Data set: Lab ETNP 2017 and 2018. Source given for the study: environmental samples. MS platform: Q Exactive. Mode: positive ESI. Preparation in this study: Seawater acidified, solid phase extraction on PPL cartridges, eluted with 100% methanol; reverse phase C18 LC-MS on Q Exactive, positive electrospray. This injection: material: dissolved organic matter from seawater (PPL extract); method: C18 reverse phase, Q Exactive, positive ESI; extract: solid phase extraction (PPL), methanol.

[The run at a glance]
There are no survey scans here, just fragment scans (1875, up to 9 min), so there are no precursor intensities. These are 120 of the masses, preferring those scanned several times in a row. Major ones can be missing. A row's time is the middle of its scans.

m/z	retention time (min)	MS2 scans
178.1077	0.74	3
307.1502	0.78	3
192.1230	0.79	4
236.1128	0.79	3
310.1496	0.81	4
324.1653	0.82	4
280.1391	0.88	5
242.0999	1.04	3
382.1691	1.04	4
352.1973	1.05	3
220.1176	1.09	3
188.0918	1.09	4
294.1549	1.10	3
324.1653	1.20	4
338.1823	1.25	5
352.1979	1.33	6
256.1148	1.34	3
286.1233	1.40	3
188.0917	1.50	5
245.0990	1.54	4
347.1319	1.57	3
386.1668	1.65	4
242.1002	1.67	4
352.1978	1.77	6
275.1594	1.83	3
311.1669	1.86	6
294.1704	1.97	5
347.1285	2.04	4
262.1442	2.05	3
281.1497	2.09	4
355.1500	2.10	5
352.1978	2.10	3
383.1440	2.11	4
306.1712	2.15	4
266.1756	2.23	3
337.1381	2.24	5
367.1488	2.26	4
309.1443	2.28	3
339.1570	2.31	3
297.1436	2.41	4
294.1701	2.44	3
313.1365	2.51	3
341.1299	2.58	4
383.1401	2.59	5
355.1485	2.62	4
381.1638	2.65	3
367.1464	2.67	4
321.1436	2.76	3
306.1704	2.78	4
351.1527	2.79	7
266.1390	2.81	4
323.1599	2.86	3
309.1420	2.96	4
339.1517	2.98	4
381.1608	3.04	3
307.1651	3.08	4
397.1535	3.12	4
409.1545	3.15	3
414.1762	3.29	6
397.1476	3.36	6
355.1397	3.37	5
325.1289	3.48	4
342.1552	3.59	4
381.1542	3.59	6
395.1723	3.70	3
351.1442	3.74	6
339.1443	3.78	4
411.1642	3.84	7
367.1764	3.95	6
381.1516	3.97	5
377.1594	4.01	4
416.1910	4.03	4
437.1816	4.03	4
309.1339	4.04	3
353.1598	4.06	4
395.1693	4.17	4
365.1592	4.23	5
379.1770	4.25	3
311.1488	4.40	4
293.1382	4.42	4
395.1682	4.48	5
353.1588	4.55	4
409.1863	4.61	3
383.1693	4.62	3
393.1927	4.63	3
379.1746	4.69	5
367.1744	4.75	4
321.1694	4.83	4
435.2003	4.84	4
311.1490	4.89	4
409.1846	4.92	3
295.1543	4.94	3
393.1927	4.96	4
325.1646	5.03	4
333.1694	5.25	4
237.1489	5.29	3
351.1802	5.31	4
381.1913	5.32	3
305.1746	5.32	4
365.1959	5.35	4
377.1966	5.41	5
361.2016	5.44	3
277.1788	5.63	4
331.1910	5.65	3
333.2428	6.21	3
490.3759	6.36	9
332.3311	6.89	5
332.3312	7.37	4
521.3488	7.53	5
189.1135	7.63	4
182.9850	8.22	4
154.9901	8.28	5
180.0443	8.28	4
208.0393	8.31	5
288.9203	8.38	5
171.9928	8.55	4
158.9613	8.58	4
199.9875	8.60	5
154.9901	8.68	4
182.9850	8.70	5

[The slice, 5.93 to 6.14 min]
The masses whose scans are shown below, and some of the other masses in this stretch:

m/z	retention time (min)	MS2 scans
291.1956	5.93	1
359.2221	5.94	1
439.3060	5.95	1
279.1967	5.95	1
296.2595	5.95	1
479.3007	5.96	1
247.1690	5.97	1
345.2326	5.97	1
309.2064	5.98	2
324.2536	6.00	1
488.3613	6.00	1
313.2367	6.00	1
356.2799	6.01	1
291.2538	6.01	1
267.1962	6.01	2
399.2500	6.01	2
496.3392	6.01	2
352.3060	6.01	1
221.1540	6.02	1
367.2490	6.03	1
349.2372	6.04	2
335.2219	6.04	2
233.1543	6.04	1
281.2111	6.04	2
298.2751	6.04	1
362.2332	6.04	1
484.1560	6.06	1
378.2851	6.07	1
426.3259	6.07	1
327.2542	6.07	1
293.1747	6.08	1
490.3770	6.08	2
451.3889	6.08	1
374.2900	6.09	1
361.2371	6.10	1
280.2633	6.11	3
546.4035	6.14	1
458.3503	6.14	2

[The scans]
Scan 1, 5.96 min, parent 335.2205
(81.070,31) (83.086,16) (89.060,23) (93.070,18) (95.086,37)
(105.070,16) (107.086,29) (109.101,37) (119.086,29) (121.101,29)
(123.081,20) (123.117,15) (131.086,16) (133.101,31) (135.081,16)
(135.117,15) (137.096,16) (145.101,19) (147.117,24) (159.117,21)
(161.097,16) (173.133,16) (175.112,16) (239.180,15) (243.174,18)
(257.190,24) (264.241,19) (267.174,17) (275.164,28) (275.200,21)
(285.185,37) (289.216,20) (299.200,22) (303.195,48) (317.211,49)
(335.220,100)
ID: The ion is C20H31O4+.
Peak formulas, by exact mass: 81.070 C6H9+; 83.086 C6H11+; 93.070 C7H9+; 95.086 C7H11+; 105.070 C8H9+; 107.086 C8H11+; 109.101 C8H13+; 119.086 C9H11+; 121.101 C9H13+; 123.081 C8H11O+; 123.117 C9H15+; 131.086 C10H11+; 133.101 C10H13+; 135.081 C9H11O+; 135.117 C10H15+; 137.096 C9H13O+; 145.101 C11H13+; 147.117 C11H15+; 159.117 C12H15+; 161.097 C11H13O+; 173.133 C13H17+; 175.112 C12H15O+; 239.180 C18H23+; 243.174 C17H23O+; 257.190 C18H25O+; 267.174 C19H23O+; 275.164 C17H23O3+; 275.200 C18H27O2+; 285.185 C19H25O2+; 289.216 C19H29O2+; 299.200 C20H27O2+; 303.195 C19H27O3+; 317.211 C20H29O3+; 335.220 C20H31O4+ precursor

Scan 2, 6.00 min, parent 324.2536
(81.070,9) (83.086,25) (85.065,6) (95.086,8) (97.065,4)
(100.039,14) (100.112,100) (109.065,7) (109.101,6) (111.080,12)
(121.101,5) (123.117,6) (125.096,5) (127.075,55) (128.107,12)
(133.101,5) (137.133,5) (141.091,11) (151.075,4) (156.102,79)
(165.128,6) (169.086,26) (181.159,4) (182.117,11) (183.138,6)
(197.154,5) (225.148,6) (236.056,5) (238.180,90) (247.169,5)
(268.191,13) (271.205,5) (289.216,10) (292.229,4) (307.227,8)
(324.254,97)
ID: C19H34NO3+; most likely C19H33NO3 as [M+H]+. No structure assigned.
Peak formulas, by exact mass: 81.070 C6H9+; 83.086 C6H11+; 85.065 C5H9O+; 95.086 C7H11+; 97.065 C6H9O+; 100.039 C4H6NO2+; 100.112 C6H14N+; 109.065 C7H9O+; 109.101 C8H13+; 111.080 C7H11O+; 121.101 C9H13+; 123.117 C9H15+; 125.096 C8H13O+; 127.075 C7H11O2+; 128.107 C7H14NO+; 133.101 C10H13+; 137.133 C10H17+; 141.091 C8H13O2+; 151.075 C9H11O2+; 156.102 C8H14NO2+; 165.128 C11H17O+; 169.086 C9H13O3+; 181.159 C12H21O+; 182.117 C10H16NO2+; 183.138 C11H19O2+; 197.154 C12H21O2+; 225.148 C13H21O3+; 238.180 C14H24NO2+; 247.169 C16H23O2+; 268.191 C15H26NO3+; 271.205 C19H27O+; 289.216 C19H29O2+; 307.227 C19H31O3+; 324.254 C19H34NO3+ precursor

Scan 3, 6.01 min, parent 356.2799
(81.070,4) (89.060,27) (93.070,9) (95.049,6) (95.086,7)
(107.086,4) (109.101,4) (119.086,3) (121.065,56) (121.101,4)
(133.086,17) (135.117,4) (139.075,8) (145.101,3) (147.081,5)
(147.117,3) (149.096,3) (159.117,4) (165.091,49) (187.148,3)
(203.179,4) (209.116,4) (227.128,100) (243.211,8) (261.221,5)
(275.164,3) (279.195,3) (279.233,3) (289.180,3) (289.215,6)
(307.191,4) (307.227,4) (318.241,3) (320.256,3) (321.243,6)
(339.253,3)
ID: C20H38NO4+; most likely C20H34O4 as [M+NH4]+. No structure assigned. Likely class: Benzene and substituted derivatives.
Peak formulas, by exact mass: 93.070 C7H9+; 95.049 C6H7O+; 95.086 C7H11+; 109.101 C8H13+; 121.065 C8H9O+; 121.101 C9H13+; 139.075 C8H11O2+; 147.081 C10H11O+; 165.091 C10H13O2+; 227.128 C12H19O4+; 243.211 C18H27+; 261.221 C18H29O+; 307.227 C19H31O3+; 321.243 C20H33O3+
Possible structures for C20H34O4 [M+NH4]+ (probability): 0.49 CC(C)(C)CC(C)(C)c1ccc(OCCOCCOCCO)cc1; 0.51 not listed

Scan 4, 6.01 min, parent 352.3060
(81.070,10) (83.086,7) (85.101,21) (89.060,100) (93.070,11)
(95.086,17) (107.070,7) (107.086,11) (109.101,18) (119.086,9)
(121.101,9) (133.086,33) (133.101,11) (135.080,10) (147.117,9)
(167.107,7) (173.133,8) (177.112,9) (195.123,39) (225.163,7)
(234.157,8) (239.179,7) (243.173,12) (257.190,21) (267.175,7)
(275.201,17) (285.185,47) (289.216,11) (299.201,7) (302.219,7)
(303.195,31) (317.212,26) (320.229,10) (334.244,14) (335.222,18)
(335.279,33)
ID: C18H42NO5+; most likely C18H38O5 as [M+NH4]+. No structure assigned. Likely class: Organooxygen compounds.
Peak formulas, by exact mass: 81.070 C6H9+; 83.086 C6H11+; 85.101 C6H13+; 93.070 C7H9+; 95.086 C7H11+; 107.070 C4H11O3+; 107.086 C8H11+; 109.101 C8H13+; 119.086 C9H11+; 121.101 C9H13+; 133.101 C10H13+; 135.080 C9H11O+; 147.117 C11H15+; 167.107 C10H15O2+; 173.133 C13H17+; 195.123 C8H19O5+; 335.279 C18H39O5+
Possible structures for C18H38O5 [M+NH4]+ (probability): 0.18 2-[2-[2-(2-decoxyethoxy)ethoxy]ethoxy]ethanol, CCCCCCCCCCOCCOCCOCCOCCO; 0.82 not listed

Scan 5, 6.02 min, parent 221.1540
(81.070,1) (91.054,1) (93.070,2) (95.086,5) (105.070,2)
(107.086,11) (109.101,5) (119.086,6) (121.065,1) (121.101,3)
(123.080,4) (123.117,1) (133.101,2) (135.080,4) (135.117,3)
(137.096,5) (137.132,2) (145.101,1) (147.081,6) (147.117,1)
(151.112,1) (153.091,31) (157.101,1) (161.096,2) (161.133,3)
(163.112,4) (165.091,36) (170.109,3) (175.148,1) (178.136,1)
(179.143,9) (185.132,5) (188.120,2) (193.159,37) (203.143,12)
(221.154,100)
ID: The ion is C14H21O2+.
Peak formulas, by exact mass: 81.070 C6H9+; 93.070 C7H9+; 95.086 C7H11+; 105.070 C8H9+; 107.086 C8H11+; 109.101 C8H13+; 119.086 C9H11+; 121.101 C9H13+; 123.080 C8H11O+; 133.101 C10H13+; 135.080 C9H11O+; 135.117 C10H15+; 137.096 C9H13O+; 137.132 C10H17+; 147.081 C10H11O+; 153.091 C9H13O2+; 161.096 C11H13O+; 161.133 C12H17+; 163.112 C11H15O+; 165.091 C10H13O2+; 179.143 C12H19O+; 185.132 C14H17+; 193.159 C13H21O+; 203.143 C14H19O+; 221.154 C14H21O2+ precursor

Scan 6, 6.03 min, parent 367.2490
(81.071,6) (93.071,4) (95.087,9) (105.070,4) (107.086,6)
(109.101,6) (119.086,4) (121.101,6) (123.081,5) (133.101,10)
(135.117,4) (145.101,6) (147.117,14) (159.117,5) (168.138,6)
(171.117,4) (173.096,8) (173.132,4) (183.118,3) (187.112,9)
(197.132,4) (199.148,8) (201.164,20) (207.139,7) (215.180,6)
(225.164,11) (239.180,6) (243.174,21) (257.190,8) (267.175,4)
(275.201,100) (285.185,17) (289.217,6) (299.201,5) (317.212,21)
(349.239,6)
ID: C21H35O5+; most likely C21H34O5 as [M+H]+. No structure assigned.
Peak formulas, by exact mass: 107.086 C8H11+; 109.101 C8H13+; 121.101 C9H13+; 123.081 C8H11O+; 133.101 C10H13+; 145.101 C11H13+; 147.117 C11H15+; 159.117 C12H15+; 173.096 C12H13O+; 173.132 C13H17+; 187.112 C13H15O+; 197.132 C15H17+; 199.148 C15H19+; 201.164 C15H21+; 207.139 C13H19O2+; 215.180 C16H23+; 239.180 C18H23+; 257.190 C18H25O+; 275.201 C18H27O2+; 285.185 C19H25O2+; 289.217 C19H29O2+; 299.201 C20H27O2+; 317.212 C20H29O3+

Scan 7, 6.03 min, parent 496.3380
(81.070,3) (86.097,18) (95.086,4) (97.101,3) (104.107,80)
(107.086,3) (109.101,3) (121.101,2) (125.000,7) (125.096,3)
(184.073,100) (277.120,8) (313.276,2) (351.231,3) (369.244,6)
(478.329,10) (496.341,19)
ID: LPC 16:0, C24H50NO7P, [M+H]+; lysophosphatidylcholine by its class-specific fragments.
Peak formulas, by exact mass: 86.097 C5H12N+; 104.107 C5H14NO+; 125.000 C2H6O4P+; 184.073 C5H15NO4P+; 478.329 C24H49NO6P+; 496.341 C24H51NO7P+ precursor

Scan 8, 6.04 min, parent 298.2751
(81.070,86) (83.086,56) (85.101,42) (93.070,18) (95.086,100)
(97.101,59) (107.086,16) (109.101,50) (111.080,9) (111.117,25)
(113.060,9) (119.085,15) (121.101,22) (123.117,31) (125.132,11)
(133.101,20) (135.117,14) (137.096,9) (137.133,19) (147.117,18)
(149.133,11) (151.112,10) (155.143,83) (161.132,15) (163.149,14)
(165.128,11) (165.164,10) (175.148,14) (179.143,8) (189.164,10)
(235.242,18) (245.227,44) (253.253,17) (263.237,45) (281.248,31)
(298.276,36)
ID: The ion is C18H36NO2+. Likely class: Fatty Acyls.
Peak formulas, by exact mass: 81.070 C6H9+; 83.086 C6H11+; 85.101 C6H13+; 93.070 C7H9+; 95.086 C7H11+; 97.101 C7H13+; 107.086 C8H11+; 109.101 C8H13+; 111.080 C7H11O+; 111.117 C8H15+; 113.060 C6H9O2+; 119.085 C9H11+; 121.101 C9H13+; 123.117 C9H15+; 125.132 C9H17+; 133.101 C10H13+; 135.117 C10H15+; 137.096 C9H13O+; 137.133 C10H17+; 147.117 C11H15+; 149.133 C11H17+; 151.112 C10H15O+; 155.143 C10H19O+; 161.132 C12H17+; 163.149 C12H19+; 165.164 C12H21+; 235.242 C17H31+; 245.227 C18H29+; 253.253 C17H33O+; 263.237 C18H31O+; 281.248 C18H33O2+; 298.276 C18H36NO2+ precursor

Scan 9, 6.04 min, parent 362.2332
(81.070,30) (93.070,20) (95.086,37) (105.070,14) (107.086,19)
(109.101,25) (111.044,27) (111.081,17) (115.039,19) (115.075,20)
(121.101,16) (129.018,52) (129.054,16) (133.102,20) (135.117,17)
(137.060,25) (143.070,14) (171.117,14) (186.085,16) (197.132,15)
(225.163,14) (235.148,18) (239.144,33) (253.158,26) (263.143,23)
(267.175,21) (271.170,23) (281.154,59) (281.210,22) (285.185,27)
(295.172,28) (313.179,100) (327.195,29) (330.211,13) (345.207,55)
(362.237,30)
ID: C21H32NO4+; most likely C21H28O4 as [M+NH4]+. No structure assigned.
Peak formulas, by exact mass: 81.070 C6H9+; 93.070 C7H9+; 95.086 C7H11+; 105.070 C8H9+; 107.086 C8H11+; 109.101 C8H13+; 111.044 C6H7O2+; 111.081 C7H11O+; 115.039 C5H7O3+; 115.075 C6H11O2+; 121.101 C9H13+; 129.018 C5H5O4+; 129.054 C6H9O3+; 133.102 C10H13+; 135.117 C10H15+; 137.060 C8H9O2+; 143.070 C7H11O3+; 171.117 C13H15+; 197.132 C15H17+; 235.148 C18H19+; 253.158 C18H21O+; 263.143 C19H19O+; 267.175 C19H23O+; 271.170 C18H23O2+; 281.154 C19H21O2+; 281.210 C17H29O3+; 285.185 C19H25O2+; 313.179 C20H25O3+; 327.195 C21H27O3+; 345.207 C21H29O4+; 362.237 C21H32NO4+ precursor
Possible structures for C21H28O4 [M+NH4]+ (probability): 0.06 COC(=O)C1(C(=O)OC)CC(C2C3CCCC32)=C(C2C3CCCC32)C1; 0.04 COC(=O)CCCCC#CCC#CCC#CCCCCCC(=O)OC (in silico); 0.90 not listed

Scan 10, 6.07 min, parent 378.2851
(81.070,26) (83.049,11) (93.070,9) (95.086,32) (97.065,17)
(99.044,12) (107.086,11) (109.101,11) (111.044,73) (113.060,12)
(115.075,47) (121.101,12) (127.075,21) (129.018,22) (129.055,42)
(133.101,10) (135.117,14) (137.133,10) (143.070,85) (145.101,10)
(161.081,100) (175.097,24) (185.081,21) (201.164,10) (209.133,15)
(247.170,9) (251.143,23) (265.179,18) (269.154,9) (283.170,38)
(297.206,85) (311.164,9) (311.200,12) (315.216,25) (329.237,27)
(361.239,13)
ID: C19H40NO6+; most likely C19H36O6 as [M+NH4]+. No structure assigned.
Peak formulas, by exact mass: 81.070 C6H9+; 83.049 C5H7O+; 93.070 C7H9+; 95.086 C7H11+; 97.065 C6H9O+; 99.044 C5H7O2+; 107.086 C8H11+; 109.101 C8H13+; 111.044 C6H7O2+; 113.060 C6H9O2+; 115.075 C6H11O2+; 121.101 C9H13+; 127.075 C7H11O2+; 129.018 C5H5O4+; 129.055 C6H9O3+; 133.101 C10H13+; 135.117 C10H15+; 137.133 C10H17+; 143.070 C7H11O3+; 145.101 C11H13+; 161.081 C7H13O4+; 175.097 C8H15O4+; 185.081 C9H13O4+; 201.164 C15H21+; 247.170 C16H23O2+; 265.179 C16H25O3+; 297.206 C17H29O4+; 315.216 C17H31O5+

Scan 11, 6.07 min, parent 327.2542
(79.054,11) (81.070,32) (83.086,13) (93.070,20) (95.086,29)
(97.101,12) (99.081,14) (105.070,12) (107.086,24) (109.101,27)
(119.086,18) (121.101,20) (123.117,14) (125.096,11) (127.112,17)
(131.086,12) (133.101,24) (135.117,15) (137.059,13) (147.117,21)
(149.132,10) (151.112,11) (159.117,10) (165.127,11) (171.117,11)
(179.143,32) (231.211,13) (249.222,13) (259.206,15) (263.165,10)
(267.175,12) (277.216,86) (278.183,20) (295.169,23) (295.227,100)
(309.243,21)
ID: C19H35O4+; most likely C19H34O4 as [M+H]+. No structure assigned.
Peak formulas, by exact mass: 79.054 C6H7+; 81.070 C6H9+; 83.086 C6H11+; 93.070 C7H9+; 95.086 C7H11+; 97.101 C7H13+; 99.081 C6H11O+; 105.070 C8H9+; 107.086 C8H11+; 109.101 C8H13+; 119.086 C9H11+; 121.101 C9H13+; 123.117 C9H15+; 125.096 C8H13O+; 127.112 C8H15O+; 131.086 C10H11+; 133.101 C10H13+; 135.117 C10H15+; 137.059 C8H9O2+; 147.117 C11H15+; 149.132 C11H17+; 151.112 C10H15O+; 159.117 C12H15+; 165.127 C11H17O+; 171.117 C13H15+; 179.143 C12H19O+; 231.211 C17H27+; 249.222 C17H29O+; 259.206 C18H27O+; 277.216 C18H29O2+; 295.227 C18H31O3+; 309.243 C19H33O3+

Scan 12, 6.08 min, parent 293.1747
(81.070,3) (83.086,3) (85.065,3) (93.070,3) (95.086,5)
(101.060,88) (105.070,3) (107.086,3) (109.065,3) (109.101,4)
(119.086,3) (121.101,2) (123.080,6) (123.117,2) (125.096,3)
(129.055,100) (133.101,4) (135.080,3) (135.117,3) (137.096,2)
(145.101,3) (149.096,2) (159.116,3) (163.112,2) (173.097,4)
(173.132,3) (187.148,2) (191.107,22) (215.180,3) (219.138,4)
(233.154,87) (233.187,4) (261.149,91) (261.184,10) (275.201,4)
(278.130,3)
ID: C17H25O4+; most likely C17H24O4 as [M+H]+. No structure assigned.
Peak formulas, by exact mass: 95.086 C7H11+; 101.060 C5H9O2+; 109.101 C8H13+; 123.080 C8H11O+; 129.055 C6H9O3+; 173.097 C12H13O+; 191.107 C12H15O2+; 219.138 C14H19O2+; 233.154 C15H21O2+; 261.149 C16H21O3+
Possible structures for C17H24O4 [M+H]+ (probability): 0.11 COC(=O)CCCC(=O)c1cc(C(C)C)c(OC)cc1C; 0.06 methyl 5-(4-ethoxy-2,3,6-trimethylphenyl)-5-oxopentanoate, CCOc1cc(C)c(C(=O)CCCC(=O)OC)c(C)c1C; 0.83 not listed

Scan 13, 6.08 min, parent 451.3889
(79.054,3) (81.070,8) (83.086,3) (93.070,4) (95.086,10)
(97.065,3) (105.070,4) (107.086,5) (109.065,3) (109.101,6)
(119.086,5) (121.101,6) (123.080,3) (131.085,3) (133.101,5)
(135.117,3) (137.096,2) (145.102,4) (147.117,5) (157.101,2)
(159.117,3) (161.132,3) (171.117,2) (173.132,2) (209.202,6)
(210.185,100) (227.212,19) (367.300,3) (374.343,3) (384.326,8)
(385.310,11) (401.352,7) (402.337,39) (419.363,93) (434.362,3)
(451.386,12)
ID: The ion is C27H51N2O3+.
Peak formulas, by exact mass: 81.070 C6H9+; 95.086 C7H11+; 107.086 C8H11+; 109.101 C8H13+; 119.086 C9H11+; 121.101 C9H13+; 133.101 C10H13+; 145.102 C11H13+; 147.117 C11H15+; 209.202 C13H25N2+; 210.185 C13H24NO+; 227.212 C13H27N2O+; 384.326 C26H42NO+; 401.352 C26H45N2O+; 402.337 C26H44NO2+; 419.363 C26H47N2O2+; 451.386 C27H51N2O3+ precursor

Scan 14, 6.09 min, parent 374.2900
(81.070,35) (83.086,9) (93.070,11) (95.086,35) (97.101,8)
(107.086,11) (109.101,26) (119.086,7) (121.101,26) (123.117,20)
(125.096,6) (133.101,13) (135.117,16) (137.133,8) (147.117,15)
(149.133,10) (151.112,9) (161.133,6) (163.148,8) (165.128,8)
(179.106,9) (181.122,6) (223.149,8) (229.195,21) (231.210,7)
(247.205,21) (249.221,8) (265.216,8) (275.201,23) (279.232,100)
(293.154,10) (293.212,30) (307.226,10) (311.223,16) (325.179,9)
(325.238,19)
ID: C20H40NO5+; most likely C20H36O5 as [M+NH4]+. No structure assigned.
Peak formulas, by exact mass: 81.070 C6H9+; 83.086 C6H11+; 93.070 C7H9+; 95.086 C7H11+; 97.101 C7H13+; 107.086 C8H11+; 109.101 C8H13+; 119.086 C9H11+; 121.101 C9H13+; 123.117 C9H15+; 125.096 C8H13O+; 133.101 C10H13+; 135.117 C10H15+; 137.133 C10H17+; 147.117 C11H15+; 149.133 C11H17+; 151.112 C10H15O+; 161.133 C12H17+; 163.148 C12H19+; 165.128 C11H17O+; 179.106 C11H15O2+; 181.122 C11H17O2+; 229.195 C17H25+; 231.210 C17H27+; 247.205 C17H27O+; 249.221 C17H29O+; 265.216 C17H29O2+; 275.201 C18H27O2+; 279.232 C18H31O2+; 293.212 C18H29O3+; 307.226 C19H31O3+; 311.223 C18H31O4+; 325.238 C19H33O4+

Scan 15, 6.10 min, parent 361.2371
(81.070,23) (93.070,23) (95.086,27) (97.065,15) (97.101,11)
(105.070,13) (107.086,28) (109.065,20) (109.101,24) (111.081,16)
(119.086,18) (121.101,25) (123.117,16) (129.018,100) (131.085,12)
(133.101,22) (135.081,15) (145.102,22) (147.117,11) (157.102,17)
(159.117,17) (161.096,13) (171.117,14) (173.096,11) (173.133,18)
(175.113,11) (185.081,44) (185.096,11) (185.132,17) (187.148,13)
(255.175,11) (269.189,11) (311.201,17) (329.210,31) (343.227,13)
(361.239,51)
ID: The ion is C22H33O4+.
Peak formulas, by exact mass: 81.070 C6H9+; 93.070 C7H9+; 95.086 C7H11+; 97.065 C6H9O+; 97.101 C7H13+; 105.070 C8H9+; 107.086 C8H11+; 109.065 C7H9O+; 109.101 C8H13+; 111.081 C7H11O+; 119.086 C9H11+; 121.101 C9H13+; 123.117 C9H15+; 129.018 C5H5O4+; 131.085 C10H11+; 133.101 C10H13+; 135.081 C9H11O+; 145.102 C11H13+; 147.117 C11H15+; 157.102 C12H13+; 159.117 C12H15+; 161.096 C11H13O+; 171.117 C13H15+; 173.096 C12H13O+; 173.133 C13H17+; 175.113 C12H15O+; 185.081 C9H13O4+; 185.096 C13H13O+; 185.132 C14H17+; 187.148 C14H19+; 255.175 C18H23O+; 269.189 C19H25O+; 311.201 C21H27O2+; 329.210 C21H29O3+; 343.227 C22H31O3+; 361.239 C22H33O4+ precursor

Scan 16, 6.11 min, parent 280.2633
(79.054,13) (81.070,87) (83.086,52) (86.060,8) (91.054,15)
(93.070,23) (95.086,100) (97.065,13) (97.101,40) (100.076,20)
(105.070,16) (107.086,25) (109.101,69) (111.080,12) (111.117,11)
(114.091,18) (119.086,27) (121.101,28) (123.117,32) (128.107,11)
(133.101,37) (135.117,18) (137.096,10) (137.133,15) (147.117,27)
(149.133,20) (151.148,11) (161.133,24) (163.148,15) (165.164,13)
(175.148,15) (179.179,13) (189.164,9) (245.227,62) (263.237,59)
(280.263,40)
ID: The ion is C18H34NO+.
Peak formulas, by exact mass: 79.054 C6H7+; 81.070 C6H9+; 83.086 C6H11+; 86.060 C4H8NO+; 91.054 C7H7+; 93.070 C7H9+; 95.086 C7H11+; 97.065 C6H9O+; 97.101 C7H13+; 100.076 C5H10NO+; 105.070 C8H9+; 107.086 C8H11+; 109.101 C8H13+; 111.080 C7H11O+; 111.117 C8H15+; 114.091 C6H12NO+; 119.086 C9H11+; 121.101 C9H13+; 123.117 C9H15+; 128.107 C7H14NO+; 133.101 C10H13+; 135.117 C10H15+; 137.096 C9H13O+; 137.133 C10H17+; 147.117 C11H15+; 149.133 C11H17+; 151.148 C11H19+; 163.148 C12H19+; 165.164 C12H21+; 179.179 C13H23+; 245.227 C18H29+; 263.237 C18H31O+; 280.263 C18H34NO+ precursor

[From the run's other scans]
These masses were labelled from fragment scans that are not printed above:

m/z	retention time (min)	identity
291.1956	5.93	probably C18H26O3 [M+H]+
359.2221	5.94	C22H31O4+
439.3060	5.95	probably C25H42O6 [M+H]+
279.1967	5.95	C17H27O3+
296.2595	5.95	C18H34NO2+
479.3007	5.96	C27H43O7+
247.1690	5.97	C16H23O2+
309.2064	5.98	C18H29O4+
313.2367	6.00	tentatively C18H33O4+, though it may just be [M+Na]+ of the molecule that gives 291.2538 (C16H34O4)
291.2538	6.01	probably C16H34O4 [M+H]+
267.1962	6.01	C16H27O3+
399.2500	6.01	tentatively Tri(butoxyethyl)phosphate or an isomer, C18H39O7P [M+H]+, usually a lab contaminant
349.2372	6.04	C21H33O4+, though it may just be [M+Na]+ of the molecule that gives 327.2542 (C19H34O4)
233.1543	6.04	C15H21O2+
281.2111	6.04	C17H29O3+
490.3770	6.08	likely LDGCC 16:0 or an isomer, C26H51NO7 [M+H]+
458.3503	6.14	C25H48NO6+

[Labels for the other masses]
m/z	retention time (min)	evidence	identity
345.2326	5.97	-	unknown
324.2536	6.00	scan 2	probably C19H33NO3 [M+H]+
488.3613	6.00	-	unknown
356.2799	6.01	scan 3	probably C20H34O4 [M+NH4]+
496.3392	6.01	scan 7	LPC 16:0, C24H50NO7P [M+H]+
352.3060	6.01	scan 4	probably C18H38O5 [M+NH4]+
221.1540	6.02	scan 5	C14H21O2+
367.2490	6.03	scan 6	probably C21H34O5 [M+H]+
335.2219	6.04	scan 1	C20H31O4+
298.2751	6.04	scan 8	C18H36NO2+
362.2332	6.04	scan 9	probably C21H28O4 [M+NH4]+
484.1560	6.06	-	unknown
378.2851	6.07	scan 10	probably C19H36O6 [M+NH4]+
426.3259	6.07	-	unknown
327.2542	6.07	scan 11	probably C19H34O4 [M+H]+
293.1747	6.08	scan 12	probably C17H24O4 [M+H]+
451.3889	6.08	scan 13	C27H51N2O3+
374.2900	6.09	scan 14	probably C20H36O5 [M+NH4]+
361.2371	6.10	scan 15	C22H33O4+
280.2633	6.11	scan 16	C18H34NO+
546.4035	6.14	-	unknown